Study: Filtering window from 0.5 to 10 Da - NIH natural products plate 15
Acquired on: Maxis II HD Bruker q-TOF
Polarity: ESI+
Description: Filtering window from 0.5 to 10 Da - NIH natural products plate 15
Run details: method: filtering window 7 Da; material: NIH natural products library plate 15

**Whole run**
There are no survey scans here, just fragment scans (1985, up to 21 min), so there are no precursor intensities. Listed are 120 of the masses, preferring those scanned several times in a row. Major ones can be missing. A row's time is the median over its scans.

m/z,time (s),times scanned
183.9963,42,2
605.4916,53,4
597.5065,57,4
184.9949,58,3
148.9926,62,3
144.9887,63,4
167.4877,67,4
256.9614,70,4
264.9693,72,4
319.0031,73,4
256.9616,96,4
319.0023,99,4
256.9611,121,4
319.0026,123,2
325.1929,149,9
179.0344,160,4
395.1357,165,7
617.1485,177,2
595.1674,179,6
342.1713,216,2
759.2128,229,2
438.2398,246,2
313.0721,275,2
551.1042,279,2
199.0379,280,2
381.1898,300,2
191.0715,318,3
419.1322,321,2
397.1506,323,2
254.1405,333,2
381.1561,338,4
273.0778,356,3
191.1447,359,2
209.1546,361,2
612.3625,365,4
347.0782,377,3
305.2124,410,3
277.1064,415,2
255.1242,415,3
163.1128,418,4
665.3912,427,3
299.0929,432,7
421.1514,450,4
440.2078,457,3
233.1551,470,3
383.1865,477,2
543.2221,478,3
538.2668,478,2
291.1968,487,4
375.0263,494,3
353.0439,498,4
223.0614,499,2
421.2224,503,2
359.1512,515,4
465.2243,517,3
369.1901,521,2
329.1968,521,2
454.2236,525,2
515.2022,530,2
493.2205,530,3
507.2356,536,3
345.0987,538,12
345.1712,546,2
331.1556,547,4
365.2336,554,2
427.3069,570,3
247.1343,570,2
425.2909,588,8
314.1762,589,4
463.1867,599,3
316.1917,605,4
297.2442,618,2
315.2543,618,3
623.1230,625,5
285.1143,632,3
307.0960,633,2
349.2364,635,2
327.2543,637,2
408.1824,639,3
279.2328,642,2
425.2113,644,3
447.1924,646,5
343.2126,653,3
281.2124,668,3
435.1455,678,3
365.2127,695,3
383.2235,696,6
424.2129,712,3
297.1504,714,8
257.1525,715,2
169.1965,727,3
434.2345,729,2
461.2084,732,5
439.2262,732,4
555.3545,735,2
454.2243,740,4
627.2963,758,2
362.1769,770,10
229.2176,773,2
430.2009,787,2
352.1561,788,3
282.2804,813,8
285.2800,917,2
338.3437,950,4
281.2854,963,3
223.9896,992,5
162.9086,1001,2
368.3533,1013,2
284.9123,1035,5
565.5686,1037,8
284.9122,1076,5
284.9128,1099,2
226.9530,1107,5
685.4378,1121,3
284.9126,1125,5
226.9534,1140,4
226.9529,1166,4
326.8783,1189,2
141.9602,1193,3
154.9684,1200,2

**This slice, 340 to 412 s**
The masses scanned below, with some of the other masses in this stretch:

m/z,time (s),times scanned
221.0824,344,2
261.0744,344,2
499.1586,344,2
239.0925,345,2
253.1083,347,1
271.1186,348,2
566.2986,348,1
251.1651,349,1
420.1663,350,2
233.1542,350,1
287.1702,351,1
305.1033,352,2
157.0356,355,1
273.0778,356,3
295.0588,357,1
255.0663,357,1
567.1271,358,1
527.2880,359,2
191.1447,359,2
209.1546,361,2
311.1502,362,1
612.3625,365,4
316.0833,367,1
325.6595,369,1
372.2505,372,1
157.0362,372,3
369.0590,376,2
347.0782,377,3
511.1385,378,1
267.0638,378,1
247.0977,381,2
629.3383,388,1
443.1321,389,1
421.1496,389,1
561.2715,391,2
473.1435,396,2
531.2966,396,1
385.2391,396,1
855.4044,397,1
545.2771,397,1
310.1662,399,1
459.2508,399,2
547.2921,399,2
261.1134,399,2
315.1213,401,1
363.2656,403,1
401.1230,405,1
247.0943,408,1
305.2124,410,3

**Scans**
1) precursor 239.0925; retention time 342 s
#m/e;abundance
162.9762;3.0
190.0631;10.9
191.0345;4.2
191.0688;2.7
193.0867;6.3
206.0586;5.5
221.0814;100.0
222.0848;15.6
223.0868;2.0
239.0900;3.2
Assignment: Ion C12H15O5+, likely [M+H]+ of C12H14O5; structure open.
Annotated peaks:
- 239.0900 C12H15O5+ (precursor)
- 221.0814 C12H13O4+ (H2O lost)
- 193.0867 C11H13O3+ (CH2O2 lost)
- 191.0345 C10H7O4+
- 190.0631 C11H10O3+•

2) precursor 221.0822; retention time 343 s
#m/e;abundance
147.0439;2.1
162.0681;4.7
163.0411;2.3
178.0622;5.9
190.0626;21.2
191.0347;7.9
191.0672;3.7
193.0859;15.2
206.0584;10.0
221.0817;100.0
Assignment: Elutes with scan 1, and together they fit one molecule, C12H14O5, as [M+H]+ there and [M+H-H2O]+ here. That would make the ion C12H13O4+.
Annotated peaks:
- 221.0817 C12H13O4+ (precursor)
- 206.0584 C11H10O4+•
- 193.0859 C11H13O3+ (CO lost)
- 191.0347 C10H7O4+ (C2H6 lost)
- 190.0626 C11H10O3+•
- 178.0622 C10H10O3+•
- 162.0681 C10H10O2+•
- 147.0439 C9H7O2+ (C3H6O2 lost)

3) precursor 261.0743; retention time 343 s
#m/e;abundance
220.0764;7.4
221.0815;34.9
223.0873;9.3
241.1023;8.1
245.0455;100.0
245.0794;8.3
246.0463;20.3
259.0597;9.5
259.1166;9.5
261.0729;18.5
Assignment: Comes out with scan 1, and together they fit one molecule, C12H14O5, as [M+H]+ there and [M+Na]+ here. That would make the ion C12H14NaO5+.

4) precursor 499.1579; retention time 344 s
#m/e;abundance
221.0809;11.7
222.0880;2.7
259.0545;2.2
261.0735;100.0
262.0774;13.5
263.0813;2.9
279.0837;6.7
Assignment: Elutes with scan 1, and the two masses fit one molecule, C12H14O5, as [M+H]+ there and [2M+Na]+ here. The ion is then C24H28NaO10+.
Annotated peaks:
- 279.0837 C12H16NaO6+
- 261.0735 C12H14NaO5+
- 221.0809 C12H13O4+

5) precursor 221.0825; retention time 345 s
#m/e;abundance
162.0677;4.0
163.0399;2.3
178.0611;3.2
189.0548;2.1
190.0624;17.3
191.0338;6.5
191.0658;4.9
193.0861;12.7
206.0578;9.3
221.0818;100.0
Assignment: Elutes with scan 1, and together they fit one molecule, C12H14O5, as [M+H]+ there and [M+H-H2O]+ here. So this ion is probably C12H13O4+.
Annotated peaks:
- 221.0818 C12H13O4+ (precursor)
- 206.0578 C11H10O4+•
- 193.0861 C11H13O3+ (CO lost)
- 191.0338 C10H7O4+ (C2H6 lost)
- 190.0624 C11H10O3+•
- 189.0548 C11H9O3+ (CH4O lost)
- 163.0399 C9H7O3+ (C3H6O lost)
- 162.0677 C10H10O2+•

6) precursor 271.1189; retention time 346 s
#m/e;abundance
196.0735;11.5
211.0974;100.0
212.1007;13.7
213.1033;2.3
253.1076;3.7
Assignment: Ion C13H19O6+, likely [M+H]+ of C13H18O6; structure open. Class: Phenylpropanoic acids.
Annotated peaks:
- 211.0974 C11H15O4+ (C2H4O2 lost)
- 196.0735 C10H12O4+•
Candidates for C13H18O6 [M+H]+, with the chance of each:
- COc1cc(CCC(=O)O)c(OC)c(OC)c1OC (in silico) 0.14
- not listed 0.86

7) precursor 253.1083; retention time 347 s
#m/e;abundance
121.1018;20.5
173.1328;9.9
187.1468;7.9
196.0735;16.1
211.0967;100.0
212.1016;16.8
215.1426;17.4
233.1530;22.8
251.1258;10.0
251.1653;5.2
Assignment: Comes out with scan 6, and together they fit one molecule, C13H18O6, as [M+H]+ there and [M+H-H2O]+ here. That would make the ion C13H17O5+.
Annotated peaks:
- 211.0967 C11H15O4+ (C2H2O lost)
- 196.0735 C10H12O4+•
- 121.1018 C9H13+ (C4H4O5 lost)
Candidates for C13H18O6 [M+H-H2O]+, with the chance of each:
- COc1cc(CCC(=O)O)c(OC)c(OC)c1OC (in silico) 0.08
- COc1cc(OC)c(OC)c(CCC(=O)O)c1OC (in silico) 0.04
- COc1cc(OC)c(OC)c(OC)c1CCC(=O)O (in silico) 0.03
- not listed 0.85

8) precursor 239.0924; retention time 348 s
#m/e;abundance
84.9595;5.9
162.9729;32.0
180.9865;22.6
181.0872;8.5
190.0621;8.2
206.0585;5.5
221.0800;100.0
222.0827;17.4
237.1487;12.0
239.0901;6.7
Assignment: Ion C12H15O5+, likely [M+H]+ of C12H14O5; structure open.
Annotated peaks:
- 239.0901 C12H15O5+ (precursor)
- 221.0800 C12H13O4+ (H2O lost)
- 181.0872 C10H13O3+ (C2H2O2 lost)
Candidates for C12H14O5 [M+H]+, with the chance of each:
- 3,4,5-Trimethoxycinnamic acid, COc1cc(C=CC(=O)O)cc(OC)c1OC 0.28
- 2, 3, 4-Trimethoxycinnamate, COc1ccc(C=CC(=O)O)c(OC)c1OC 0.05
- COc1cc2c(c(O)c1OC)C(=O)OC(C)C2 0.04
- not listed 0.63

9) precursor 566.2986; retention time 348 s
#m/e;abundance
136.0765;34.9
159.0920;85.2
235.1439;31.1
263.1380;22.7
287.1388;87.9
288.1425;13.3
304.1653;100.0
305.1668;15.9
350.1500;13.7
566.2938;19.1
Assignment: Ion C30H40N5O6+, likely [M+H]+ of C30H39N5O6; structure open. Class: Polypeptides.
Annotated peaks:
- 566.2938 C30H40N5O6+ (precursor)
- 350.1500 C20H20N3O3+
- 304.1653 C16H22N3O3+
- 287.1388 C16H19N2O3+
- 235.1439 C13H19N2O2+
- 159.0920 C10H11N2+
- 136.0765 C8H10NO+
Candidates for C30H39N5O6 [M+H]+, with the chance of each:
- CC(C)C(N)C(=O)NC(Cc1ccc(O)cc1)C(=O)NC(Cc1c[nH]c2ccccc12)C(=O)NC(C(=O)O)C(C)C (in silico) 0.19
- not listed 0.81

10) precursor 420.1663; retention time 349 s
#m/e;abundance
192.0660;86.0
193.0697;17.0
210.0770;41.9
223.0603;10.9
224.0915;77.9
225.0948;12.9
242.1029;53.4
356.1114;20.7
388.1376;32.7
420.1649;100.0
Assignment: Ion C21H26NO8+, likely [M+H]+ of C21H25NO8; structure open. Class: Benzene and substituted derivatives.
Annotated peaks:
- 420.1649 C21H26NO8+ (precursor)
- 388.1376 C20H22NO7+ (CH4O lost)
- 356.1114 C19H18NO6+
- 242.1029 C11H16NO5+ (C10H10O3 lost)
- 224.0915 C11H14NO4+ (C10H12O4 lost)
- 223.0603 C11H11O5+ (C10H15NO3 lost)
- 210.0770 C10H12NO4+
- 192.0660 C10H10NO3+
Candidates for C21H25NO8 [M+H]+, with the chance of each:
- COC(=O)C1=C(C)N=C(C)C(C(=O)OC)C1c1cc(C(=O)OC)c(OC)cc1OC 0.11
- not listed 0.89

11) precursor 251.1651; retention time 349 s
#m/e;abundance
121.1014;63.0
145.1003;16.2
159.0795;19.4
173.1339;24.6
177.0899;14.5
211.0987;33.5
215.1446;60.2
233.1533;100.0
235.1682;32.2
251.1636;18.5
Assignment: Ion C15H23O3+, likely [M+H]+ of C15H22O3; structure open.
Annotated peaks:
- 251.1636 C15H23O3+ (precursor)
- 233.1533 C15H21O2+ (H2O lost)
- 215.1446 C15H19O+ (2 H2O lost)
- 173.1339 C13H17+ (C2H6O3 lost)
- 121.1014 C9H13+ (C6H10O3 lost)
Candidates for C15H22O3 [M+H]+, with the chance of each:
- 2-cis,4-trans-xanthoxin, CC(C=CC12OC1(C)CC(O)CC2(C)C)=CC=O 0.15
- not listed 0.85

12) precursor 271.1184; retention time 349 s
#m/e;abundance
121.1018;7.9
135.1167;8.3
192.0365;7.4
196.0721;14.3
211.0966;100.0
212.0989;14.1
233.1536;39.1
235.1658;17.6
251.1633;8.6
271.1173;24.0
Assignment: Ion C13H19O6+, likely [M+H]+ of C13H18O6; structure open. This scan alone may not settle the call.
Annotated peaks:
- 271.1173 C13H19O6+ (precursor)
- 211.0966 C11H15O4+ (C2H4O2 lost)
- 135.1167 C10H15+ (C3H4O6 lost)
- 121.1018 C9H13+ (C4H6O6 lost)
Candidates for C13H18O6 [M+H]+, with the chance of each:
- COc1cc(CCC(=O)O)c(OC)c(OC)c1OC (in silico) 0.13
- not listed 0.87

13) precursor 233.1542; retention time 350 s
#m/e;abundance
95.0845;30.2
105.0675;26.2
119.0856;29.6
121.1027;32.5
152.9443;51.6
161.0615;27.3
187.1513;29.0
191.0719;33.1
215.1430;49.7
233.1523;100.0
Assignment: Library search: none. No confident formula. Losses from the precursor: H2O to 215.1430. Small ions: 119.0856 C9H11+.

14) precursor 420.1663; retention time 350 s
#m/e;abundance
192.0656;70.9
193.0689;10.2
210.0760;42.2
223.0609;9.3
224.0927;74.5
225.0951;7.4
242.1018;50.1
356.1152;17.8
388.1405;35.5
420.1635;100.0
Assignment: Ion C21H26NO8+, likely [M+H]+ of C21H25NO8; structure open. Class: Benzene and substituted derivatives.
Annotated peaks:
- 420.1635 C21H26NO8+ (precursor)
- 388.1405 C20H22NO7+ (CH4O lost)
- 356.1152 C19H18NO6+
- 242.1018 C11H16NO5+ (C10H10O3 lost)
- 224.0927 C11H14NO4+ (C10H12O4 lost)
- 223.0609 C11H11O5+ (C10H15NO3 lost)
- 210.0760 C10H12NO4+
- 192.0656 C10H10NO3+
Candidates for C21H25NO8 [M+H]+, with the chance of each:
- COC(=O)C1=C(C)N=C(C)C(C(=O)OC)C1c1cc(C(=O)OC)c(OC)cc1OC 0.11
- not listed 0.89

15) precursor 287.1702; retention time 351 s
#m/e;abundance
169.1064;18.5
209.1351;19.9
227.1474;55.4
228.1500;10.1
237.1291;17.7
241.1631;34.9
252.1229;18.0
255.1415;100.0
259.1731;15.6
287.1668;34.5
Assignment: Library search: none. Candidate ion formulas, none certain: C15H27O3S+, score 0.15. Losses from the precursor: CH2O2 to 241.1631, C2H4O2 to 227.1474.

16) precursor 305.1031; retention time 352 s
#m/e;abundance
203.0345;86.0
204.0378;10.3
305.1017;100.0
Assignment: Likely Oxypeucedanin, CC(C)(O)C(O)COc1c2ccoc2cc2oc(=O)ccc12 (C16H16O6, [M+H]+). Class: Coumarins and derivatives.
Annotated peaks:
- 305.1017 C16H17O6+ (precursor)
- 203.0345 C11H7O4+ (piece *Oc1c2ccoc2cc2oc(=O)ccc12)
Candidates for C16H16O6 [M+H]+, with the chance of each:
- Oxypeucedanin, CC(C)(O)C(O)COc1c2ccoc2cc2oc(=O)ccc12 0.81
- not listed 0.19

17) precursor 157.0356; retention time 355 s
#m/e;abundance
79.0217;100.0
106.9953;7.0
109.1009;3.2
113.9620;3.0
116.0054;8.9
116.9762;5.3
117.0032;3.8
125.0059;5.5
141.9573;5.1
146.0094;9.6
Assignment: Ion formula C4H13O2S2+; adduct and structure open. This scan alone may not settle the call.
Annotated peaks:
- 79.0217 C2H7OS+ (C2H6OS lost)

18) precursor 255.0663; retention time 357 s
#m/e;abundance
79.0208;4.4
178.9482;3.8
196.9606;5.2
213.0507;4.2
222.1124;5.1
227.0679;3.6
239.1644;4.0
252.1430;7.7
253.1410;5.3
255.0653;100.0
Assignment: Tentative composition C15H11O4+.

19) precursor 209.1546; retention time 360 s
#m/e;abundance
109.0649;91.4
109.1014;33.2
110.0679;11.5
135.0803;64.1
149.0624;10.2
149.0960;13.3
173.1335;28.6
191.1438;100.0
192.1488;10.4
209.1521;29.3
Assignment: Ion formula C13H21O2+; adduct and structure open.
Annotated peaks:
- 209.1521 C13H21O2+ (precursor)
- 191.1438 C13H19O+ (H2O lost)
- 173.1335 C13H17+ (2 H2O lost)
- 149.0960 C10H13O+ (C3H8O lost)
- 135.0803 C9H11O+ (C4H10O lost)
- 109.1014 C8H13+ (C5H8O2 lost)
- 109.0649 C7H9O+ (C6H12O lost)

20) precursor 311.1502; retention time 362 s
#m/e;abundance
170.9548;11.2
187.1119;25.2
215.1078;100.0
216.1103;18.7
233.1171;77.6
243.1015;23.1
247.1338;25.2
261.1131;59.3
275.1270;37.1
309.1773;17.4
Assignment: Ion C16H23O6+, likely [M+H]+ of C16H22O6; structure open.
Annotated peaks:
- 275.1270 C16H19O4+ (2 H2O lost)
- 261.1131 C15H17O4+
- 247.1338 C15H19O3+ (CH2O2 + H2O lost)
- 243.1015 C15H15O3+
- 233.1171 C14H17O3+ (C2H6O3 lost)
- 215.1078 C14H15O2+
- 187.1119 C13H15O+ (C3H8O5 lost)

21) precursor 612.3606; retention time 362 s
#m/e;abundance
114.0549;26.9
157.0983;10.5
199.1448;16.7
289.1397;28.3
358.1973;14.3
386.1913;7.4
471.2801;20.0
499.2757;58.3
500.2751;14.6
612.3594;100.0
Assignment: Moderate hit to Destruxin Ed1, OCC(O)CC1OC(=O)CCNC(=O)C(C)N(C)C(=O)C(C(C)C)N(C)C(=O)C(C(C)CC)NC(=O)C2CCCN2C1=O; C29H49N5O9 as [M+H]+. The formula is firmer than the structure. Belongs to Peptidomimetics.
Annotated peaks:
- 612.3594 C29H50N5O9+ (precursor)
- 499.2757 C23H39N4O8+ (C6H11NO lost)
- 471.2801 C22H39N4O7+ (C7H11NO2 lost)
- 358.1973 C16H28N3O6+
- 289.1397 C12H21N2O6+
- 199.1448 C10H19N2O2+
- 157.0983 C7H13N2O2+
- 114.0549 C5H8NO2+

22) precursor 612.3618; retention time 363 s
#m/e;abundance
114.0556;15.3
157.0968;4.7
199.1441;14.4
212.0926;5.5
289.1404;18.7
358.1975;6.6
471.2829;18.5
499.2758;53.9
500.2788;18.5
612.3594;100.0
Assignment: C29H49N5O9, [M+H]+: Destruxin Ed1 or an isomer (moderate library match). CCC(C)C1NC(=O)C2CCCN2C(=O)C(CC(O)CO)OC(=O)CCNC(=O)C(C)N(C)C(=O)C(C(C)C)N(C)C1=O. Belongs to Organic acids and derivatives / Peptidomimetics.
Annotated peaks:
- 612.3594 C29H50N5O9+ (precursor)
- 499.2758 C23H39N4O8+ (C6H11NO lost)
- 471.2829 C22H39N4O7+ (C7H11NO2 lost)
- 358.1975 C16H28N3O6+
- 289.1404 C12H21N2O6+
- 199.1441 C10H19N2O2+
- 157.0968 C7H13N2O2+
- 114.0556 C5H8NO2+

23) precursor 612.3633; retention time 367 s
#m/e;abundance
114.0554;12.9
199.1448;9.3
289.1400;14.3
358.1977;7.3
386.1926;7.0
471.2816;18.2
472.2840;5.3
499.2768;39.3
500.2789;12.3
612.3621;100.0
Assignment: Destruxin Ed1, C29H49N5O9, [M+H]+, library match (level 2). SMILES CCC(C)C1NC(=O)C2CCCN2C(=O)C(CC(O)CO)OC(=O)CCNC(=O)C(C)N(C)C(=O)C(C(C)C)N(C)C1=O No standard was run, so an isomer is possible. Class: Organic acids and derivatives > Peptidomimetics.
Annotated peaks:
- 612.3621 C29H50N5O9+ (precursor)
- 499.2768 C23H39N4O8+ (C6H11NO lost)
- 471.2816 C22H39N4O7+ (C7H11NO2 lost)
- 386.1926 C17H28N3O7+
- 358.1977 C16H28N3O6+
- 289.1400 C12H21N2O6+
- 199.1448 C10H19N2O2+
- 114.0554 C5H8NO2+

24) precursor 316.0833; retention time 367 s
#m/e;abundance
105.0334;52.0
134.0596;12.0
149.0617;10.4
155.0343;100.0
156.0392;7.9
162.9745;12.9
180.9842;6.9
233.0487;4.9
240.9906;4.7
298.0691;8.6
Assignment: Ion C16H14NO6+, likely [M+H]+ of C16H13NO6; structure open.
Annotated peaks:
- 155.0343 C7H7O4+ (C9H7NO2 lost)
- 134.0596 C8H8NO+ (C8H6O5 lost)
- 105.0334 C7H5O+

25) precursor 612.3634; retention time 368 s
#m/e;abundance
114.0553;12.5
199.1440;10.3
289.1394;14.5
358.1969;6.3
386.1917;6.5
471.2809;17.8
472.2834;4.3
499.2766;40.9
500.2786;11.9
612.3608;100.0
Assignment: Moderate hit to Destruxin Ed1, O=C1CCNC(=O)C(C)N(C)C(=O)C(C(C)C)N(C)C(=O)C(C(C)CC)NC(=O)C2CCCN2C(=O)C(CC(O)CO)O1; C29H49N5O9 as [M+H]+. The formula is firmer than the structure. (Organic acids and derivatives / Peptidomimetics).
Annotated peaks:
- 612.3608 C29H50N5O9+ (precursor)
- 499.2766 C23H39N4O8+ (C6H11NO lost)
- 471.2809 C22H39N4O7+ (C7H11NO2 lost)
- 358.1969 C16H28N3O6+
- 289.1394 C12H21N2O6+
- 199.1440 C10H19N2O2+
- 114.0553 C5H8NO2+

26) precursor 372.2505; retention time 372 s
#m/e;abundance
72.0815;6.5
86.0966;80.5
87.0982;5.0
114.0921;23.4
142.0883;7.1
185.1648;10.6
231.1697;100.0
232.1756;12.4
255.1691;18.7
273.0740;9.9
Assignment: Ion C18H34N3O5+, likely [M+H]+ of C18H33N3O5; structure open.
Annotated peaks:
- 231.1697 C11H23N2O3+ (C7H11NO2 lost)
- 185.1648 C10H21N2O+ (C8H13NO4 lost)
- 114.0921 C6H12NO+
- 86.0966 C5H12N+
- 72.0815 C4H10N+

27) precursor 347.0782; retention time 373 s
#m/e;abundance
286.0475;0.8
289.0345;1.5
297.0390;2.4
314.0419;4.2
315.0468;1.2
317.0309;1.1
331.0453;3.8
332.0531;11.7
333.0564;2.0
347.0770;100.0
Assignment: Ion C17H15O8+, likely [M+H]+ of C17H14O8; structure open. Class: Flavonoids.
Annotated peaks:
- 347.0770 C17H15O8+ (precursor)
- 332.0531 C16H12O8+•
- 331.0453 C16H11O8+ (CH4 lost)
- 317.0309 C15H9O8+ (C2H6 lost)
- 314.0419 C16H10O7+•
- 297.0390 C16H9O6+
- 289.0345 C14H9O7+ (C3H6O lost)

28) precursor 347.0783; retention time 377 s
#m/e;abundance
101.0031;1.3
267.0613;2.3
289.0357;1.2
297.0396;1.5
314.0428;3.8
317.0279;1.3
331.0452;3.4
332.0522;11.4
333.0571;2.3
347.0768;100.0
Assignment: Ion C17H15O8+, likely [M+H]+ of C17H14O8; structure open. Class: Flavonoids.
Annotated peaks:
- 347.0768 C17H15O8+ (precursor)
- 332.0522 C16H12O8+•
- 331.0452 C16H11O8+ (CH4 lost)
- 317.0279 C15H9O8+ (C2H6 lost)
- 314.0428 C16H10O7+•
- 297.0396 C16H9O6+
- 289.0357 C14H9O7+ (C3H6O lost)

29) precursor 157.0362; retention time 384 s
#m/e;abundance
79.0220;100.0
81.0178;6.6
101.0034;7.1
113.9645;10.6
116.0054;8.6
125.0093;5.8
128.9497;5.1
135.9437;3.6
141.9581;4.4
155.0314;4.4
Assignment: Ion formula C4H13O2S2+; adduct and structure open.
Annotated peaks:
- 125.0093 C3H9OS2+ (CH4O lost)
- 79.0220 C2H7OS+ (C2H6OS lost)

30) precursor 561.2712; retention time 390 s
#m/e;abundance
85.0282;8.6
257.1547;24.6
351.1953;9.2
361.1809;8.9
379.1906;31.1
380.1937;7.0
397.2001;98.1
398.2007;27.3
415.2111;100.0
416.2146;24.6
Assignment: Ion C30H41O10+, likely [M+H]+ of C30H40O10; structure open. Class: Steroids and steroid derivatives.
Annotated peaks:
- 415.2111 C24H31O6+ (C6H10O4 lost)
- 397.2001 C24H29O5+ (C6H12O5 lost)
- 379.1906 C24H27O4+ (C6H14O6 lost)
- 351.1953 C23H27O3+
- 257.1547 C17H21O2+
- 85.0282 C4H5O2+

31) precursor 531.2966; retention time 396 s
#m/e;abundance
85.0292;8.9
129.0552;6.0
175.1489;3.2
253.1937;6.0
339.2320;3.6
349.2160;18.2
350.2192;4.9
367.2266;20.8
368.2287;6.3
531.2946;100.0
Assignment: Tentative: Proscillaridin (C30H42O8, [M+H]+), CC1OC(OC2C=C3CCC4C(CCC5(C)C(c6ccc(=O)oc6)CCC45O)C3(C)CC2)C(O)C(O)C1O, or a close isomer. Compound class: Lipids and lipid-like molecules / Steroids and steroid derivatives.
Annotated peaks:
- 531.2946 C30H43O8+ (precursor)
- 367.2266 C24H31O3+ (C6H12O5 lost)
- 349.2160 C24H29O2+ (C6H14O6 lost)
- 339.2320 C23H31O2+ (C7H12O6 lost)
- 129.0552 C6H9O3+
- 85.0292 C4H5O2+

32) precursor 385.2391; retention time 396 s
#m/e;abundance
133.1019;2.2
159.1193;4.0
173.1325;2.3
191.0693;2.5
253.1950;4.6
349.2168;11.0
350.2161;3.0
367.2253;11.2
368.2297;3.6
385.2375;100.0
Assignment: Ion formula C24H33O4+; adduct and structure open. Class: Steroids and steroid derivatives.
Annotated peaks:
- 367.2253 C24H31O3+ (H2O lost)
- 349.2168 C24H29O2+ (2 H2O lost)
- 253.1950 C19H25+ (C5H8O4 lost)
- 173.1325 C13H17+
- 133.1019 C10H13+

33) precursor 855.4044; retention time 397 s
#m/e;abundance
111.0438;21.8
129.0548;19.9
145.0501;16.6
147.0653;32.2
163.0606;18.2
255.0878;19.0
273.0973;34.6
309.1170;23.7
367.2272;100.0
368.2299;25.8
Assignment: Ion C42H63O18+, likely [M+H]+ of C42H62O18; structure open. Class: Steroids and steroid derivatives.
Annotated peaks:
- 367.2272 C24H31O3+
- 309.1170 C12H21O9+
- 273.0973 C12H17O7+
- 255.0878 C12H15O6+
- 163.0606 C6H11O5+
- 147.0653 C6H11O4+
- 145.0501 C6H9O4+
- 129.0548 C6H9O3+
- 111.0438 C6H7O2+
Candidates for C42H62O18 [M+H]+, with the chance of each:
- Glucoscillaren A, CC1OC(OC2C=C3CCC4C(CCC5(C)C(c6ccc(=O)oc6)CCC45O)C3(C)CC2)C(O)C(O)C1OC1OC(CO)C(OC2OC(CO)C(O)C(O)C2O)C(O)C1O 0.43
- CC1OC(OC2C(OC3C(O)C(CO)OC(OC4C=C5CCC6C(CCC7(C)C(c8ccc(=O)oc8)CCC67O)C5(C)CC4)C3O)OC(CO)C(O)C2O)C(O)C(O)C1O 0.12
- CC1OC(OC2C(CO)OC(OC3C(CO)OC(OC4C=C5CCC6C(CCC7(C)C(c8ccc(=O)oc8)CCC67O)C5(C)CC4)C(O)C3O)C(O)C2O)C(O)C(O)C1O 0.08
- not listed 0.37

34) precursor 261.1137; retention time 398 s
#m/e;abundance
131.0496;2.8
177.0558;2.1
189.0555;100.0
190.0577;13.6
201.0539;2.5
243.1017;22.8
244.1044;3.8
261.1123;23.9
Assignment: Ion formula C15H17O4+; adduct and structure open. Class: Coumarins and derivatives.
Annotated peaks:
- 261.1123 C15H17O4+ (precursor)
- 243.1017 C15H15O3+ (H2O lost)
- 189.0555 C11H9O3+ (C4H8O lost)

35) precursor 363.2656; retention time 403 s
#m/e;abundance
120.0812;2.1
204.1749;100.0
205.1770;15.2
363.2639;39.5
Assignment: Ion C21H35N2O3+, likely [M+H]+ of C21H34N2O3; structure open. Class: Carboxylic acids and derivatives.
Annotated peaks:
- 363.2639 C21H35N2O3+ (precursor)
- 204.1749 C14H22N+ (C7H13NO3 lost)
Candidates for C21H34N2O3 [M+H]+, with the chance of each:
- CCCCCCNC(Cc1ccccc1)C(=O)NC(CC(C)C)C(=O)O (in silico) 0.12
- not listed 0.88

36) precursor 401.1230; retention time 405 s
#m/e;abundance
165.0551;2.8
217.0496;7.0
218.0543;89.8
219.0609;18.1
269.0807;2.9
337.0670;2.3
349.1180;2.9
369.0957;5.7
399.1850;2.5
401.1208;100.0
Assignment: Ion C19H22NaO8+, likely [M+Na]+ of C19H22O8; structure open.
Annotated peaks:
- 401.1208 C19H22NaO8+ (precursor)
- 369.0957 C18H18NaO7+ (CH4O lost)
- 218.0543 C10H11NaO4+•
- 217.0496 C12H9O4+ (C7H13NaO4 lost)

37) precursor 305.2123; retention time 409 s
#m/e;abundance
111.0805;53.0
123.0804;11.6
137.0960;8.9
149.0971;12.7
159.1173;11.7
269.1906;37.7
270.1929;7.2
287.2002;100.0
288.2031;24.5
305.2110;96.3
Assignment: Ion C19H29O3+, likely [M+H]+ of C19H28O3; structure open.
Annotated peaks:
- 305.2110 C19H29O3+ (precursor)
- 287.2002 C19H27O2+ (H2O lost)
- 269.1906 C19H25O+ (2 H2O lost)
- 159.1173 C12H15+ (C7H14O3 lost)
- 149.0971 C10H13O+ (C9H16O2 lost)
- 137.0960 C9H13O+ (C10H16O2 lost)
- 123.0804 C8H11O+ (C11H18O2 lost)
- 111.0805 C7H11O+ (C12H18O2 lost)
Candidates for C19H28O3 [M+H]+, with the chance of each:
- CC1=C2CCC34CC(CCC3C2(C)CCC1=O)C(O)(CO)C4 0.35
- not listed 0.65

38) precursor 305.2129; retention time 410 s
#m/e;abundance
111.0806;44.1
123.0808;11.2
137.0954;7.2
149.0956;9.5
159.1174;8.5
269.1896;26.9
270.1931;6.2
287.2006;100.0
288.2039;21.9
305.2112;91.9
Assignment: Ion C19H29O3+, likely [M+H]+ of C19H28O3; structure open.
Annotated peaks:
- 305.2112 C19H29O3+ (precursor)
- 287.2006 C19H27O2+ (H2O lost)
- 269.1896 C19H25O+ (2 H2O lost)
- 159.1174 C12H15+ (C7H14O3 lost)
- 149.0956 C10H13O+ (C9H16O2 lost)
- 123.0808 C8H11O+ (C11H18O2 lost)
- 111.0806 C7H11O+ (C12H18O2 lost)
Candidates for C19H28O3 [M+H]+, with the chance of each:
- CC1=C2CCC34CC(CCC3C2(C)CCC1=O)C(O)(CO)C4 0.35
- not listed 0.65

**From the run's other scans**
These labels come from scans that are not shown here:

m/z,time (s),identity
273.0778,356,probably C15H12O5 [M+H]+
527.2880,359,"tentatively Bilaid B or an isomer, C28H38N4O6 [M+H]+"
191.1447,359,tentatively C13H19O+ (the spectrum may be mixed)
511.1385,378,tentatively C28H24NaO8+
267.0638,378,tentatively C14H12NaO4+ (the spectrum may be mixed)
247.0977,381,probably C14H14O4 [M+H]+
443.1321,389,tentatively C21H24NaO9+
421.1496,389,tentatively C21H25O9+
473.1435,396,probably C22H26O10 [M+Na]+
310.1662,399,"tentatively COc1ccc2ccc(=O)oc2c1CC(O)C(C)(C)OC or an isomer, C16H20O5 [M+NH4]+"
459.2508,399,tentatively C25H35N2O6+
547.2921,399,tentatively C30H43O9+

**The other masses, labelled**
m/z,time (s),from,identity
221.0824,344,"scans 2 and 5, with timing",probably [M+H-H2O]+ of the molecule that gives 239.0925 (C12H14O5)
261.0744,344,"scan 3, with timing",probably [M+Na]+ of the molecule that gives 239.0925 (C12H14O5)
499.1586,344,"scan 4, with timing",probably [2M+Na]+ of the molecule that gives 239.0925 (C12H14O5)
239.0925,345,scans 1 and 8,probably C12H14O5 [M+H]+
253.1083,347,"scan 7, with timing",probably [M+H-H2O]+ of the molecule that gives 271.1186 (C13H18O6)
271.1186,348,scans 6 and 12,probably C13H18O6 [M+H]+
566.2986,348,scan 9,probably C30H39N5O6 [M+H]+
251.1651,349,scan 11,probably C15H22O3 [M+H]+
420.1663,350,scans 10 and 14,probably C21H25NO8 [M+H]+
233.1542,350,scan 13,unassigned
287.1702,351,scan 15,unassigned
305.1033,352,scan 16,"likely Oxypeucedanin, C16H16O6 [M+H]+"
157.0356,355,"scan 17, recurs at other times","probably C4H13O2S2+ (perhaps background, or a peak's tail)"
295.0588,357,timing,probably [M+Na]+ of the molecule that gives 273.0778 (C15H12O5)
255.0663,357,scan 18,tentatively C15H11O4+
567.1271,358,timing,probably [2M+Na]+ of the molecule that gives 273.0778 (C15H12O5)
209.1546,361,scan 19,C13H21O2+
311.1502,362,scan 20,probably C16H22O6 [M+H]+
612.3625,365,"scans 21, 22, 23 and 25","putatively Destruxin Ed1 or an isomer, C29H49N5O9 [M+H]+"
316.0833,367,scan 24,probably C16H13NO6 [M+H]+
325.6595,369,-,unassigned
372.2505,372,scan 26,probably C18H33N3O5 [M+H]+
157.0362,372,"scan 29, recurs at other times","C4H13O2S2+ (perhaps background, or a peak's tail)"
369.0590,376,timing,probably [M+Na]+ of the molecule that gives 347.0782 (C17H14O8)
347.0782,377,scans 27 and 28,probably C17H14O8 [M+H]+
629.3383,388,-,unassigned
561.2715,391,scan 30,probably C30H40O10 [M+H]+
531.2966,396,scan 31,"tentatively Proscillaridin or an isomer, C30H42O8 [M+H]+"
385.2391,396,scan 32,C24H33O4+
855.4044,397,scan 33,probably C42H62O18 [M+H]+
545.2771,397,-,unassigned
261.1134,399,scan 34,C15H17O4+
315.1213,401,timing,probably [M+Na]+ of the molecule that gives 310.1662 (tentatively COc1ccc2ccc(=O)oc2c1CC(O)C(C)(C)OC or an isomer)
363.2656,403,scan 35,probably C21H34N2O3 [M+H]+
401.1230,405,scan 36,probably C19H22O8 [M+Na]+
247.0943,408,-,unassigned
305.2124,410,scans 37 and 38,probably C19H28O3 [M+H]+

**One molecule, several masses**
- At 345 s, 4 masses probably come from one molecule, C12H14O5: 239.0925 [M+H]+, 261.0744 [M+Na]+, 221.0824 [M+H-H2O]+ and 499.1586 [2M+Na]+.
- At 348 s, 2 masses probably come from one molecule, C13H18O6: 271.1186 [M+H]+ and 253.1083 [M+H-H2O]+.
- At 356 s, 3 masses probably come from one molecule, C15H12O5: 273.0778 [M+H]+, 295.0588 [M+Na]+ and 567.1271 [2M+Na]+.
- At 377 s, 2 masses probably come from one molecule, C17H14O8: 347.0782 [M+H]+ and 369.0590 [M+Na]+.
- At 399 s, 2 masses probably come from one molecule, tentatively COc1ccc2ccc(=O)oc2c1CC(O)C(C)(C)OC or an isomer (C16H20O5): 310.1662 [M+NH4]+ and 315.1213 [M+Na]+.